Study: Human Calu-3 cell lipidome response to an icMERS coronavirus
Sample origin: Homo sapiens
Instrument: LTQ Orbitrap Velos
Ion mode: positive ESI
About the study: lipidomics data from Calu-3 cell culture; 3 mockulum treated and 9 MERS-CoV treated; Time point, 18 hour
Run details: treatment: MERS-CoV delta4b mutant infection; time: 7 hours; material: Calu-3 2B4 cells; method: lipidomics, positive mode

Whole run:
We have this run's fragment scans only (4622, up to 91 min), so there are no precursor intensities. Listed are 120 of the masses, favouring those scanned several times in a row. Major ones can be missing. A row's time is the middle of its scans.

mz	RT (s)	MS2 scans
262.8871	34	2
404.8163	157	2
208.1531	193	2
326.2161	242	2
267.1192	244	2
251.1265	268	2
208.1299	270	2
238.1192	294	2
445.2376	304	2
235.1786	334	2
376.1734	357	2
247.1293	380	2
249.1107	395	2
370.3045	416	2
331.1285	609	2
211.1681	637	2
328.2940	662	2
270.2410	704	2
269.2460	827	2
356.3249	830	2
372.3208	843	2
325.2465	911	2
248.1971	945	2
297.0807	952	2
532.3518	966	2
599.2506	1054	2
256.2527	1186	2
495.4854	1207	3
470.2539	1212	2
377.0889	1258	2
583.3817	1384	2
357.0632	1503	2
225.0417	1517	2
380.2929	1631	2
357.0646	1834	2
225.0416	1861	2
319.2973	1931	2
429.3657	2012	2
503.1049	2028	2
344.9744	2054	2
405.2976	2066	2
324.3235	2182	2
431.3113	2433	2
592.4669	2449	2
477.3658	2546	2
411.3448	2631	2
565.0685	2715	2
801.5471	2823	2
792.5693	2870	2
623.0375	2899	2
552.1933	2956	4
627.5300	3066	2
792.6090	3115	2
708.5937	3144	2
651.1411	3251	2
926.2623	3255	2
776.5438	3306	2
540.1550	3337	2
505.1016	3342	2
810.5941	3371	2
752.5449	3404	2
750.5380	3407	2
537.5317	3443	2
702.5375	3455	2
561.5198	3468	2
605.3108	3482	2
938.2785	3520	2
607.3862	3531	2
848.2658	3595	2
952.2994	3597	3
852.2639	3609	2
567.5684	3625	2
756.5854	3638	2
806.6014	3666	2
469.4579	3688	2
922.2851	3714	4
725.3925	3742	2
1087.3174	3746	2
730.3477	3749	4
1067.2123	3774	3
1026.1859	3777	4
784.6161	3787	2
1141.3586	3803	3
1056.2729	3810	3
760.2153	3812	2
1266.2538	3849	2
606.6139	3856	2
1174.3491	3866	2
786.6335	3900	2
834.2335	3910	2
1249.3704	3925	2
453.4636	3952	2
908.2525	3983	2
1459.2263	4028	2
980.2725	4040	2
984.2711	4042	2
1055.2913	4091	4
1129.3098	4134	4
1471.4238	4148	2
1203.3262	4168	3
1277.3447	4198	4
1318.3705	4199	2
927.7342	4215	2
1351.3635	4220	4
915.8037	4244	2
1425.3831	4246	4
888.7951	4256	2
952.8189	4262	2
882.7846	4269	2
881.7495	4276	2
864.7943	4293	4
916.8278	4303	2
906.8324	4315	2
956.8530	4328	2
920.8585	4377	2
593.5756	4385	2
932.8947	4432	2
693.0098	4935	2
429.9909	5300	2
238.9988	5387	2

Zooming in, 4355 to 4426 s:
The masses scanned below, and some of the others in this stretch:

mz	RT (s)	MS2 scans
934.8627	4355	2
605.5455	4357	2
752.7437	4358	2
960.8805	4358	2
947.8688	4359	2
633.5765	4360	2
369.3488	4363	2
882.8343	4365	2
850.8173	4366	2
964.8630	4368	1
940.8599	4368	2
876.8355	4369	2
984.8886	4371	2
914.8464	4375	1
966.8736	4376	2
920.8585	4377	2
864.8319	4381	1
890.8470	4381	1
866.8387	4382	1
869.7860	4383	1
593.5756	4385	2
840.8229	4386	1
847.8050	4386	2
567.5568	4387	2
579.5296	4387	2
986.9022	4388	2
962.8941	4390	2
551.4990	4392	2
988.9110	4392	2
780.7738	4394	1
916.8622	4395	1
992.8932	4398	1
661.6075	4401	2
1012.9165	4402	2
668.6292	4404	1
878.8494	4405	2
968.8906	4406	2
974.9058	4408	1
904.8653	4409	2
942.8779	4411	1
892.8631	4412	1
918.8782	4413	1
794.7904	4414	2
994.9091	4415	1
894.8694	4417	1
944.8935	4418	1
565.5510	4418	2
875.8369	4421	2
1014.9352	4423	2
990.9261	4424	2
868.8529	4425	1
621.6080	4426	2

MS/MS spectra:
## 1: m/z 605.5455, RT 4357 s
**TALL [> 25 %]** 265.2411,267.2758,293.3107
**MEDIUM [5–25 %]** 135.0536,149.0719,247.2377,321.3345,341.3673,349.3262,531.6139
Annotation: Best ion formula, uncertain: C39H73O4+. A better scan would help confirm this.

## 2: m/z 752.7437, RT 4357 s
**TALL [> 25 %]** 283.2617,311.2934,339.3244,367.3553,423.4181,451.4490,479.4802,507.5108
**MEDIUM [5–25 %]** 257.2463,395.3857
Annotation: Best ion formula, uncertain: C48H98NO4+. Estimated probability 0.70.
Peak assignments: 507.5108 C34H67O2+; 479.4802 C32H63O2+; 451.4490 C30H59O2+; 423.4181 C28H55O2+; 395.3857 C26H51O2+; 367.3553 C24H47O2+; 339.3244 C22H43O2+; 311.2934 C20H39O2+; 283.2617 C18H35O2+; 257.2463 C16H33O2+

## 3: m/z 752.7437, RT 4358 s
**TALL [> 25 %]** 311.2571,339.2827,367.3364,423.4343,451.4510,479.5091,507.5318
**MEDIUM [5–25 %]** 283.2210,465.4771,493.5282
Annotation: Best ion formula, uncertain: C48H98NO4+.

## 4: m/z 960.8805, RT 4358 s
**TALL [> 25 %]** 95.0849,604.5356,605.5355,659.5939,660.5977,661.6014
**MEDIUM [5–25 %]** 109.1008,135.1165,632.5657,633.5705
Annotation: Composition C61H116NO6+; not identified further. The selected precursor is its M+2 isotope peak.

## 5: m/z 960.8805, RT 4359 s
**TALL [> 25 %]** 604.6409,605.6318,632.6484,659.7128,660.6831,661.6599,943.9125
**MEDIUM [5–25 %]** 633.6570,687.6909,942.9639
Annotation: Best ion formula, uncertain: C61H116NO6+. The selected precursor is its M+2 isotope peak.

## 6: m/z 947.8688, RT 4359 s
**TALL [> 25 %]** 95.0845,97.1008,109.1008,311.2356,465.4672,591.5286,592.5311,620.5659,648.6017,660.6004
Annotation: By mass alone: 109.1008 C8H13+, 97.1008 C7H13+.

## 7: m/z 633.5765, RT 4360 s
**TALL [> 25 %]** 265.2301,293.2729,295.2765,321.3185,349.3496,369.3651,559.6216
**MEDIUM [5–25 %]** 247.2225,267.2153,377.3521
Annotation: Best ion formula, uncertain: C41H77O4+. A better scan would help confirm this.

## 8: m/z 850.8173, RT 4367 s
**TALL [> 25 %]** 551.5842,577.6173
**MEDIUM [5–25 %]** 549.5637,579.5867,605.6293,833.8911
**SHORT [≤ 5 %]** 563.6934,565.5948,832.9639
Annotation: Best ion formula, uncertain: C54H108NO5+. A better scan would help confirm this.

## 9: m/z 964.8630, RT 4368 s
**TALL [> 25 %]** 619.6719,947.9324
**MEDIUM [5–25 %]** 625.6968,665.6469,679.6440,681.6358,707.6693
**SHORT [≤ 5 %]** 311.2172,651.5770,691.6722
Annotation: Best ion formula, uncertain: C63H114NO5+.
Peak assignments: 707.6693 C49H87O2+; 691.6722 C49H87O+; 681.6358 C43H85O5+; 619.6719 C43H87O+

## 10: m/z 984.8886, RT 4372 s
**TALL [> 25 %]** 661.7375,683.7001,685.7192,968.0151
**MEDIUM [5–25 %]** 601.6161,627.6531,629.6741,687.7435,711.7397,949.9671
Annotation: Best ion formula, uncertain: C63H118NO6+.

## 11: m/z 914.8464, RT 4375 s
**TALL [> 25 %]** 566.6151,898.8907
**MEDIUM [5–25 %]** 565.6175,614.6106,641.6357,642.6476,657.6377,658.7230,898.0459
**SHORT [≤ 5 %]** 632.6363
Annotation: Best ion formula, uncertain: C59H112NO5+. A better scan would help confirm this. Some main peaks are unassigned, so the spectrum may be mixed.

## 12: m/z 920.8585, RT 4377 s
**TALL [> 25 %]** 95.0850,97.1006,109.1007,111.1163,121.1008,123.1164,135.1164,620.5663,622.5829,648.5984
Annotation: Best ion formula, uncertain: C58H114NO6+.
Peak assignments: 135.1164 C10H15+; 123.1164 C9H15+; 121.1008 C9H13+; 111.1163 C8H15+; 109.1007 C8H13+; 97.1006 C7H13+; 95.0850 C7H11+

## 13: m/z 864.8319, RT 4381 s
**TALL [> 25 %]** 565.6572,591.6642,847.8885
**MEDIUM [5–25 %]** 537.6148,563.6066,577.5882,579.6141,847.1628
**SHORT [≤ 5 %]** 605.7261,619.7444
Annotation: Best ion formula, uncertain: C55H110NO5+. Estimated probability 0.55.
Peak assignments: 577.5882 C39H77O2+

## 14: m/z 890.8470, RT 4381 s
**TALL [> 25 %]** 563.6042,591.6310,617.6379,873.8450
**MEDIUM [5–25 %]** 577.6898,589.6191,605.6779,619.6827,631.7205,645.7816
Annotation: Best ion formula, uncertain: C57H112NO5+. A better scan would help confirm this. Estimated probability 0.72.

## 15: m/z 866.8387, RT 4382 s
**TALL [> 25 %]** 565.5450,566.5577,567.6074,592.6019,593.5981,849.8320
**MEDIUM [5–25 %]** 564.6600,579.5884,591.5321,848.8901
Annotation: Best ion formula, uncertain: C55H110NO5+. The selected precursor is its M+2 isotope peak.

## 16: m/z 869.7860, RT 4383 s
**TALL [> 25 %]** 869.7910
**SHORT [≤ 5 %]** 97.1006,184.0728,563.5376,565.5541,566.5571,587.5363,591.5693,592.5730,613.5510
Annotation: C55H106NaO5+; most likely C55H106O5 as [M+Na]+. No structure assigned. Estimated probability 0.92. Class: Glycerolipids.
Peak assignments: 869.7910 C55H106NaO5+ precursor; 613.5510 C39H74NaO3+; 565.5541 C37H73O3+; 97.1006 C7H13+

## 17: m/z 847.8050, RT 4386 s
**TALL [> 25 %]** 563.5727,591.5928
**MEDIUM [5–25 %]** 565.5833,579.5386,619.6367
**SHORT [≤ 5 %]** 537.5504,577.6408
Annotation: Elutes with scan 16, and the two masses fit one molecule, C55H106O5, as [M+Na]+ there and [M+H]+ here. So this ion is probably C55H107O5+.

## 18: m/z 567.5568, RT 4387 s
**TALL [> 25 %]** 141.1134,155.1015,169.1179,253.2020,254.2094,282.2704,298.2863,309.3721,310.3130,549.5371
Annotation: Best ion formula, uncertain: C39H71N2+. A better scan would help confirm this.

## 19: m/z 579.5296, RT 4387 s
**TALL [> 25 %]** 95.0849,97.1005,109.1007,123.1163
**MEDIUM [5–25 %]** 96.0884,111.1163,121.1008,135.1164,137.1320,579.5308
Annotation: Best ion formula, uncertain: C37H71O4+.
Peak assignments: 579.5308 C37H71O4+ precursor; 137.1320 C10H17+; 135.1164 C10H15+; 123.1163 C9H15+; 121.1008 C9H13+; 111.1163 C8H15+; 109.1007 C8H13+; 97.1005 C7H13+; 95.0849 C7H11+

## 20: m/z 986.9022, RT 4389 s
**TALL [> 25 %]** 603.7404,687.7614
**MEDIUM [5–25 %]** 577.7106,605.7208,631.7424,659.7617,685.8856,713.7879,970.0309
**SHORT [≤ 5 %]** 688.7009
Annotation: Best ion formula, uncertain: C63H120NO6+. A better scan would help confirm this. Estimated probability 0.87.
Peak assignments: 713.7879 C51H101+

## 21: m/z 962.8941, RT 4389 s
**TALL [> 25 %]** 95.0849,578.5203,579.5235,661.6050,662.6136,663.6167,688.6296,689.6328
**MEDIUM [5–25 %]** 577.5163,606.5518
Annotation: Best ion formula, uncertain: C61H118NO6+. The selected precursor is its M+2 isotope peak.

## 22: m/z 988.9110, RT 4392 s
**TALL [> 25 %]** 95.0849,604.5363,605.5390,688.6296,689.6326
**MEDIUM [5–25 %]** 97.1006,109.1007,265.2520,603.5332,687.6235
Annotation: Best ion formula, uncertain: C63H120NO6+. The selected precursor is its M+2 isotope peak.

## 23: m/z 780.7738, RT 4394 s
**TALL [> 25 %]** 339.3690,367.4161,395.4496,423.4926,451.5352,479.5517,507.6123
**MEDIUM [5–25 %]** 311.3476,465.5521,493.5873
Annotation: Best ion formula, uncertain: C50H102NO4+. A better scan would help confirm this.

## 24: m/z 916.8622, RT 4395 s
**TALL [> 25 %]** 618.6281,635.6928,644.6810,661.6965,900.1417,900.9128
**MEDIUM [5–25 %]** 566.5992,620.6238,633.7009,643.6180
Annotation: Best ion formula, uncertain: C59H114NO5+. A better scan would help confirm this.

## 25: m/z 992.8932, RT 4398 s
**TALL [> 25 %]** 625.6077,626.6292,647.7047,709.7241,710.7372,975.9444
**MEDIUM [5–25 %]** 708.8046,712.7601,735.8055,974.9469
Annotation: Best ion formula, uncertain: C65H118NO5+. A better scan would help confirm this. Estimated probability 0.72.
Peak assignments: 710.7372 C46H96NO3+; 647.7047 C45H91O+

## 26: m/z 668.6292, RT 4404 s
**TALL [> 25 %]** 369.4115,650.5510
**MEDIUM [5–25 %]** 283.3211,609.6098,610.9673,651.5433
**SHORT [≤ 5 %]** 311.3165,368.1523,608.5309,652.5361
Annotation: Best ion formula, uncertain: C45H82NO2+. A better scan would help confirm this.

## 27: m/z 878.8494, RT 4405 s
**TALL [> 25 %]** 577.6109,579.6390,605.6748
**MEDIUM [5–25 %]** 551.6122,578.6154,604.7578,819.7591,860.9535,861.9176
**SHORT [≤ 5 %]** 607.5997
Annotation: Best ion formula, uncertain: C56H112NO5+. A better scan would help confirm this.

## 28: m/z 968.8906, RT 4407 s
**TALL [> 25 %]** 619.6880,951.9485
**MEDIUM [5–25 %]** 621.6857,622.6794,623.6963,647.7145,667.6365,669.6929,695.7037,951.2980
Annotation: Best ion formula, uncertain: C63H118NO5+. A better scan would help confirm this.

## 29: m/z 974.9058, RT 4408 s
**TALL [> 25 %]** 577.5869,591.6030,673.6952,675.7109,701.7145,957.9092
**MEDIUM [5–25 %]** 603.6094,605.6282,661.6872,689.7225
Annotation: Best ion formula, uncertain: C62H120NO6+.

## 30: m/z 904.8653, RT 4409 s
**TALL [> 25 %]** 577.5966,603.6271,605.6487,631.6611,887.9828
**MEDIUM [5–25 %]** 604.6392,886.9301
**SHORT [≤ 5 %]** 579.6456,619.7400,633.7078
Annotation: Best ion formula, uncertain: C58H114NO5+. A better scan would help confirm this.

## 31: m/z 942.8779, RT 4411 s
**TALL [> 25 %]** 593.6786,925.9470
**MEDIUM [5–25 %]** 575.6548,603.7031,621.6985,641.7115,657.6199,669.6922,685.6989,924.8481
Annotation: Best ion formula, uncertain: C61H116NO5+. A better scan would help confirm this.

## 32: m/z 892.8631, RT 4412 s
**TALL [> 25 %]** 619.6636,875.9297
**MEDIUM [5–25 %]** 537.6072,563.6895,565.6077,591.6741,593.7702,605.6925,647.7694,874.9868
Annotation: Best ion formula, uncertain: C57H114NO5+.

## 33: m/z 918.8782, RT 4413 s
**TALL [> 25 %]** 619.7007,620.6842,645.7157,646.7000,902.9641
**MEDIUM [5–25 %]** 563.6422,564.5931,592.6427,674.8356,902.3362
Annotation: Best ion formula, uncertain: C59H116NO5+.

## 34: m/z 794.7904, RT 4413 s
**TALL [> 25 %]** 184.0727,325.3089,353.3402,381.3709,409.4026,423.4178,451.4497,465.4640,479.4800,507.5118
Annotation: No confident match or formula.

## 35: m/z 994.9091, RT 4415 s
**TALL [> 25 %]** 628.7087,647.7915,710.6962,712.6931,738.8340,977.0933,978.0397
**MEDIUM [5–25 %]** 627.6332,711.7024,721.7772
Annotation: Best ion formula, uncertain: C65H120NO5+. Another ion of the same compound would help confirm this.

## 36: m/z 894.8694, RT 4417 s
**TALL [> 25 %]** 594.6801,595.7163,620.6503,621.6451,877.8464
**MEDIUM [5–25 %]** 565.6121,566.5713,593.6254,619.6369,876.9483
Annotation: Best ion formula, uncertain: C57H114NO5+. The selected precursor is its M+2 isotope peak.

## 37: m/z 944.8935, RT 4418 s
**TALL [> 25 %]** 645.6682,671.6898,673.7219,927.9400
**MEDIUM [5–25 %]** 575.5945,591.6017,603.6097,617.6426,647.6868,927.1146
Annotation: Best ion formula, uncertain: C61H118NO5+. A better scan would help confirm this.

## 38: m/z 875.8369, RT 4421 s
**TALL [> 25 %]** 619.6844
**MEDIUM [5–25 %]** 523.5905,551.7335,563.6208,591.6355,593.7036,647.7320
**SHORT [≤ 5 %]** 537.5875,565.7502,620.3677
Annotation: Composition C57H111O5+; not identified further. A better scan would help confirm this. Some main peaks are unassigned, so the spectrum may be mixed.

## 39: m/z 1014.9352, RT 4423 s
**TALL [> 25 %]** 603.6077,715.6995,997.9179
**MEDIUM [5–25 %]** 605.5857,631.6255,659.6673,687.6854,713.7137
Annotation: Composition C65H124NO6+; not identified further. A better scan would help confirm this.

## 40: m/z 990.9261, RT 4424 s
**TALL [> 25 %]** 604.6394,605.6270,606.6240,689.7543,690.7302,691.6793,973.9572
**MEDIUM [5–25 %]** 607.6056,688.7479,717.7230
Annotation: Best ion formula, uncertain: C63H122NO6+. The selected precursor is its M+2 isotope peak.

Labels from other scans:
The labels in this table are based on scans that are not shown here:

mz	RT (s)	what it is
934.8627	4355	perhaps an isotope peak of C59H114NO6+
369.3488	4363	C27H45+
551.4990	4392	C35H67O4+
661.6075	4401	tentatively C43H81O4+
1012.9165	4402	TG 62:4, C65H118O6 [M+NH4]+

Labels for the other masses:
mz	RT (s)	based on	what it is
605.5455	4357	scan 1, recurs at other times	tentatively C39H73O4+ (perhaps background, or a peak's tail)
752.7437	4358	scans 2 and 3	tentatively C48H98NO4+
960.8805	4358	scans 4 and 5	perhaps an isotope peak of C61H116NO6+
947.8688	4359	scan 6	unassigned
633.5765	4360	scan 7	tentatively C41H77O4+
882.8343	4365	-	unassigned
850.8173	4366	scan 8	tentatively C54H108NO5+
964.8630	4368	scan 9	tentatively C63H114NO5+
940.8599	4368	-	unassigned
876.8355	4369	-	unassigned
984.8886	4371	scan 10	tentatively C63H118NO6+
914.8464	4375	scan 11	tentatively C59H112NO5+ (the spectrum may be mixed)
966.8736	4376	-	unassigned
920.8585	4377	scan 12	tentatively C58H114NO6+
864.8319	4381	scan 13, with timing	probably [M+NH4]+ of the molecule that gives 869.7860 (C55H106O5)
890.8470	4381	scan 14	tentatively C57H112NO5+
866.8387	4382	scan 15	perhaps an isotope peak of C55H110NO5+
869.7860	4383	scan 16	probably C55H106O5 [M+Na]+
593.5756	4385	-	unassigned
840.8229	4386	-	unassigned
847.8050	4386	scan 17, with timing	probably [M+H]+ of the molecule that gives 869.7860 (C55H106O5)
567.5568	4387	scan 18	tentatively C39H71N2+
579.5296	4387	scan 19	tentatively C37H71O4+
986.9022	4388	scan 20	tentatively C63H120NO6+
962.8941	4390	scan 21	perhaps an isotope peak of C61H118NO6+
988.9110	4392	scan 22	perhaps an isotope peak of C63H120NO6+
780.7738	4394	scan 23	tentatively C50H102NO4+
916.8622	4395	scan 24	tentatively C59H114NO5+
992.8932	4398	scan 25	tentatively C65H118NO5+
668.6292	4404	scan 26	tentatively C45H82NO2+
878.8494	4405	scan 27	tentatively C56H112NO5+
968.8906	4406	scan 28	tentatively C63H118NO5+
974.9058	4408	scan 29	tentatively C62H120NO6+
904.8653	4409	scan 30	tentatively C58H114NO5+
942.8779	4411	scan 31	tentatively C61H116NO5+
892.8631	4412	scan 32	tentatively C57H114NO5+
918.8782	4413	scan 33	tentatively C59H116NO5+
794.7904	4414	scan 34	unassigned
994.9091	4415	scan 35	tentatively C65H120NO5+
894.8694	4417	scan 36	perhaps an isotope peak of C57H114NO5+
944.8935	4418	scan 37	tentatively C61H118NO5+
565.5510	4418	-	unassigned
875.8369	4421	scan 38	probably C57H111O5+ (the spectrum may be mixed)
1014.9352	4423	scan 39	probably C65H124NO6+
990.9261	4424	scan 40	perhaps an isotope peak of C63H122NO6+
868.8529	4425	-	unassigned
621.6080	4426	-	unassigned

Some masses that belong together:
- At 4383 s, 3 masses probably come from one molecule, C55H106O5: 869.7860 [M+Na]+, 847.8050 [M+H]+ and 864.8319 [M+NH4]+.